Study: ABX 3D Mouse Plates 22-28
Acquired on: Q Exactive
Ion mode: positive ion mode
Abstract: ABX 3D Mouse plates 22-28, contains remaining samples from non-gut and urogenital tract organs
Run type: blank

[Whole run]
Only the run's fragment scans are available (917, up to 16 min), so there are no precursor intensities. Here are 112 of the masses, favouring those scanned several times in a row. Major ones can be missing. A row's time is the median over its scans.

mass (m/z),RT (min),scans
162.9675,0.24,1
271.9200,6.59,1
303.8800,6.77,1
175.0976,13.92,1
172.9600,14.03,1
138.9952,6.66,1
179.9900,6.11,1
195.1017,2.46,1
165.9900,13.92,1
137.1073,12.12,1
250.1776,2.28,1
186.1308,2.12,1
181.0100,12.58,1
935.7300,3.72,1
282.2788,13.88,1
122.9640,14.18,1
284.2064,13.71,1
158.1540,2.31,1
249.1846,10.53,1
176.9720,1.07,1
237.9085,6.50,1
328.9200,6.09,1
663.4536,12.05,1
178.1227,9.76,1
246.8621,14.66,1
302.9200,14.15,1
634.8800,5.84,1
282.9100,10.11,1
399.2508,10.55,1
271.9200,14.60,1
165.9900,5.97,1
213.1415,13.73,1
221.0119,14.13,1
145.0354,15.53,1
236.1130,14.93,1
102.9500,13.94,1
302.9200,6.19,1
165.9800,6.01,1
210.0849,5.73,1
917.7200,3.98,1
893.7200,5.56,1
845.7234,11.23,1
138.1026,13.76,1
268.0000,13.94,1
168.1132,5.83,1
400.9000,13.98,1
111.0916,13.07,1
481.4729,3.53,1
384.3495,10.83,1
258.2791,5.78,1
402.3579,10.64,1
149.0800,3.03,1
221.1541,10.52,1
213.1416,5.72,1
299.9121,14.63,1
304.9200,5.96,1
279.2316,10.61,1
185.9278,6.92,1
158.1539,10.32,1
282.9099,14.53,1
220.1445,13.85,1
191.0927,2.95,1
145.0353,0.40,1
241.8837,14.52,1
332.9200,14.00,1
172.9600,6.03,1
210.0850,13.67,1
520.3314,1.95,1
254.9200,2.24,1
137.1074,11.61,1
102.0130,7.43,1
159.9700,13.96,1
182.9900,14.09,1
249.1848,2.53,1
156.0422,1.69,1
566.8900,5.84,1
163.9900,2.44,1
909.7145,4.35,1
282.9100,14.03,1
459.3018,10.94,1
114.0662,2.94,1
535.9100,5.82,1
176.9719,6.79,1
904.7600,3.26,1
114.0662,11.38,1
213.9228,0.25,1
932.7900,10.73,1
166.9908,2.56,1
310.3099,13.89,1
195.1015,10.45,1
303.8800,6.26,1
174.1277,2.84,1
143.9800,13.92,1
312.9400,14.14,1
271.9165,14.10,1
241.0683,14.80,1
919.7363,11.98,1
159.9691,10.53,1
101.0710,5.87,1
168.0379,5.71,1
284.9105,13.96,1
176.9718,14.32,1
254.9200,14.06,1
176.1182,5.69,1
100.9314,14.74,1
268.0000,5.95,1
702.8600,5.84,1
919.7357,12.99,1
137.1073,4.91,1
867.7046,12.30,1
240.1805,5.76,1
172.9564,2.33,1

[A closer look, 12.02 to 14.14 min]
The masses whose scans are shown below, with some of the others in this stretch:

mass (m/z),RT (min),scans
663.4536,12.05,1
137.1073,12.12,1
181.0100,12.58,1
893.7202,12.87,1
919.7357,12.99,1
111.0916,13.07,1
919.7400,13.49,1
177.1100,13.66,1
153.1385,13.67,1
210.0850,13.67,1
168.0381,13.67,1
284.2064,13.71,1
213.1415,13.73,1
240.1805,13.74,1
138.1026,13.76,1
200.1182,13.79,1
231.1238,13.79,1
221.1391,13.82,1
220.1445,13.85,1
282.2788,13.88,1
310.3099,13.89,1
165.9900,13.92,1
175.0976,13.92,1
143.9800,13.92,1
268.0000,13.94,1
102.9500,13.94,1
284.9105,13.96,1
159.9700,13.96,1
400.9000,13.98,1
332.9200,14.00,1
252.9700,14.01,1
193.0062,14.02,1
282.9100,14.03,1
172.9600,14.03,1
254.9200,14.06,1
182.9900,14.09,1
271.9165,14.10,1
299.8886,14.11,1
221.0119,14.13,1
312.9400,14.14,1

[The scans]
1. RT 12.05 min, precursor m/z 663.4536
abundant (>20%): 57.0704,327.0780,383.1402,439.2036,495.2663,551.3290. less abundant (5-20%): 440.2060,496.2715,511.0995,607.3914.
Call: [M+H]+ of C42H63O4P; probably Tris(2,4-di-tert-butylphenyl)phosphate, CC(C)(C)c1ccc(OP(=O)(Oc2ccc(C(C)(C)C)cc2C(C)(C)C)Oc2ccc(C(C)(C)C)cc2C(C)(C)C)c(C(C)(C)C)c1 or a near isomer. (p = 0.72). Likely class: Organic phosphoric acids and derivatives.
Peak formulas, by exact mass:
57.0704 = C4H9+
327.0780 = C18H16O4P+
383.1402 = C22H24O4P+
439.2036 = C26H32O4P+
495.2663 = C30H40O4P+
551.3290 = C34H48O4P+
607.3914 = C38H56O4P+
Structure candidates for C42H63O4P [M+H]+, most likely first:
Tris(2,4-di-tert-butylphenyl)phosphate, CC(C)(C)c1ccc(OP(=O)(Oc2ccc(C(C)(C)C)cc2C(C)(C)C)Oc2ccc(C(C)(C)C)cc2C(C)(C)C)c(C(C)(C)C)c1: 0.40
other: 0.60

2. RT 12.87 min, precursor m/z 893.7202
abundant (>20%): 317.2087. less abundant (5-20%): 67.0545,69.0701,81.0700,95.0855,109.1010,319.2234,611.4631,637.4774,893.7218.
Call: Tentative composition C55H98NaO7+.
Peak formulas, by exact mass:
67.0545 = C5H7+
69.0701 = C5H9+
81.0700 = C6H9+
95.0855 = C7H11+
109.1010 = C8H13+
317.2087 = C18H30NaO3+
319.2234 = C18H32NaO3+
611.4631 = C37H64NaO5+
637.4774 = C39H66NaO5+
893.7218 = C55H98NaO7+ precursor

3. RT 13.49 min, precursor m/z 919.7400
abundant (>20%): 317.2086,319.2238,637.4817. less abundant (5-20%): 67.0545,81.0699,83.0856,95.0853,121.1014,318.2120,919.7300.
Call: Tentative composition C57H100NaO7+.
Peak formulas, by exact mass:
67.0545 = C5H7+
81.0699 = C6H9+
83.0856 = C6H11+
95.0853 = C7H11+
121.1014 = C9H13+
317.2086 = C18H30NaO3+
319.2238 = C18H32NaO3+
919.7300 = C57H100NaO7+ precursor

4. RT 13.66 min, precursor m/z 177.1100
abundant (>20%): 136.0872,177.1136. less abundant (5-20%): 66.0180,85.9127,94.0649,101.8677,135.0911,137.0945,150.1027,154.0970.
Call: Low-mass fragments fit 94.0649 C6H8N+. No formula scored well. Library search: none.

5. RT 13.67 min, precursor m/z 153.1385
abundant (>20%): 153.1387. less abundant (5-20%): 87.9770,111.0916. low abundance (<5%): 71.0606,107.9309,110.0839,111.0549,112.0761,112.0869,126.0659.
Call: Composition C9H17N2+; not identified further. This scan alone may not settle the call.

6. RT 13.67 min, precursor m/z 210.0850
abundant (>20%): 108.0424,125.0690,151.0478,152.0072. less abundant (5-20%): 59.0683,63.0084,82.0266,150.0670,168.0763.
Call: Tentative composition C7H13N3NaO3+. (p = 0.77).
Peak formulas, by exact mass:
63.0084 = CH3O3+
82.0266 = C2H5NNaO+
108.0424 = C4H7NNaO+
125.0690 = C4H10N2NaO+
150.0670 = C7H8N3O+
151.0478 = C5H8N2NaO2+
152.0072 = C3H3N3NaO3+
168.0763 = C7H10N3O2+
Structure candidates for C7H13N3O3 [M+Na]+, most likely first:
CC(=O)NC(=O)NC(C)NC(C)=O (in silico): 0.17
other: 0.83

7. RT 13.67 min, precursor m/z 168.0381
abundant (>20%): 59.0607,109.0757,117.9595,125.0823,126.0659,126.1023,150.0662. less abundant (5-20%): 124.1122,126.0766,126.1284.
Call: Low-mass fragments fit 59.0607 C2H7N2+. No formula scored well. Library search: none.

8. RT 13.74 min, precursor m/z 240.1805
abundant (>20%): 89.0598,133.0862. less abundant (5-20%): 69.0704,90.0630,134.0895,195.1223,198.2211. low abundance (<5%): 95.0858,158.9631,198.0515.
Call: C10H26NO5+; most likely C10H22O5 as [M+NH4]+. No structure assigned. (p = 0.93). Likely class: Organooxygen compounds.
Peak formulas, by exact mass:
69.0704 = C5H9+
89.0598 = C4H9O2+
95.0858 = C7H11+
195.1223 = C8H19O5+
Structure candidates for C10H22O5 [M+NH4]+, most likely first:
3,6,9,12-Tetraoxatetradecan-1-ol, CCOCCOCCOCCOCCO: 0.57
other: 0.43

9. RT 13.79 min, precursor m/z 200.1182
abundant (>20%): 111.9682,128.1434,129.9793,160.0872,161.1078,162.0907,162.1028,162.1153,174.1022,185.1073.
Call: Low-mass fragments fit 174.1022 C10H12N3+. No formula scored well. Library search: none.

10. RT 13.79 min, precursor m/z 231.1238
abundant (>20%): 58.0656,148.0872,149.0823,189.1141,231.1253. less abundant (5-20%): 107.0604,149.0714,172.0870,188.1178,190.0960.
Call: Composition C12H15N4O+; not identified further. (p = 0.95).
Peak formulas, by exact mass:
58.0656 = C3H8N+
107.0604 = C6H7N2+
148.0872 = C8H10N3+
149.0714 = C8H9N2O+
149.0823 = C7H9N4+
172.0870 = C10H10N3+
188.1178 = C11H14N3+
189.1141 = C10H13N4+
231.1253 = C12H15N4O+ precursor

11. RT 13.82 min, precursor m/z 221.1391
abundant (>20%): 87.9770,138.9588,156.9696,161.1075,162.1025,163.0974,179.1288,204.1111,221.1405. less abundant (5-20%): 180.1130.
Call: Tentative composition C11H17N4O+. Another ion of the same compound would help confirm this. (p = 0.86).
Peak formulas, by exact mass:
161.1075 = C10H13N2+
162.1025 = C9H12N3+
163.0974 = C8H11N4+
179.1288 = C9H15N4+
180.1130 = C9H14N3O+
221.1405 = C11H17N4O+ precursor

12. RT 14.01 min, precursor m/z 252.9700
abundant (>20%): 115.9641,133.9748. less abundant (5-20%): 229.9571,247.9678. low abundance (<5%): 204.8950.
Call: Likely inorganic or metal-containing ion. (p = 0.80)

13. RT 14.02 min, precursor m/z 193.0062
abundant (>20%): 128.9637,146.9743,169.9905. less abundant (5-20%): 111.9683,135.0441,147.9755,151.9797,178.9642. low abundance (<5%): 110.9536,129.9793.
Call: Probably not a sample metabolite as such: iron adduct ion, FeC7H9N2O+. (p = 0.68)

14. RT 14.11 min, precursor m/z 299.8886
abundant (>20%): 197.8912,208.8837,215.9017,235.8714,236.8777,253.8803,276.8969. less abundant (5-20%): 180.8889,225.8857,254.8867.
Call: Likely inorganic or metal-containing ion. (p = 0.80)

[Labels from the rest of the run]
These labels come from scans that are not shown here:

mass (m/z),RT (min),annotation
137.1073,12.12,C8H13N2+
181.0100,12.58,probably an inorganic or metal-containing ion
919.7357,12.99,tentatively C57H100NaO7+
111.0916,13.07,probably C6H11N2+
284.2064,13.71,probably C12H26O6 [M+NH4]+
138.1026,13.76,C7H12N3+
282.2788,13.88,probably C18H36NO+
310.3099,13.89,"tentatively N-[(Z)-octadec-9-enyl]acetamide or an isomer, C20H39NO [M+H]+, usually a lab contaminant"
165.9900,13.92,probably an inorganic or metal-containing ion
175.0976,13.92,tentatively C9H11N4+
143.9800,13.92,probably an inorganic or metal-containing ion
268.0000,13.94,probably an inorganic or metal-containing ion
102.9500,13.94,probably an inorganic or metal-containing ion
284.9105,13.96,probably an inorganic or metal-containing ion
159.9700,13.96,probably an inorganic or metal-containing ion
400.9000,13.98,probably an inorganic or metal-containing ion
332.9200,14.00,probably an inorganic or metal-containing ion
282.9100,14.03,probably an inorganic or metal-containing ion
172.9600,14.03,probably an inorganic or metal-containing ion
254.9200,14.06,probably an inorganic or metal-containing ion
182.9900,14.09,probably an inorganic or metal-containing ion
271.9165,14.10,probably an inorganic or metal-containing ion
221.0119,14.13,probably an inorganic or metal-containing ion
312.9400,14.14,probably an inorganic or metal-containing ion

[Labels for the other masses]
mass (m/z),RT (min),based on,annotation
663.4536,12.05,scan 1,"likely Tris(2,4-di-tert-butylphenyl)phosphate or an isomer, C42H63O4P [M+H]+, usually a lab contaminant"
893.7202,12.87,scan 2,tentatively C55H98NaO7+
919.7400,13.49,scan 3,tentatively C57H100NaO7+
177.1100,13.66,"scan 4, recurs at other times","unknown (perhaps background, or a peak's tail)"
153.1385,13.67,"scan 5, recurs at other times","probably C9H17N2+ (perhaps background, or a peak's tail)"
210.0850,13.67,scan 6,tentatively C7H13N3NaO3+
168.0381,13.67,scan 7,unknown
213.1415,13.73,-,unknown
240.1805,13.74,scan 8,probably C10H22O5 [M+NH4]+
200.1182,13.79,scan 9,unknown
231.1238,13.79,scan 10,C12H15N4O+
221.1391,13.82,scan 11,tentatively C11H17N4O+
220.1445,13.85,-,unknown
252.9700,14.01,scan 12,probably an inorganic or metal-containing ion
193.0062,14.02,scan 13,probably an iron adduct ion
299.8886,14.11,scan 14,probably an inorganic or metal-containing ion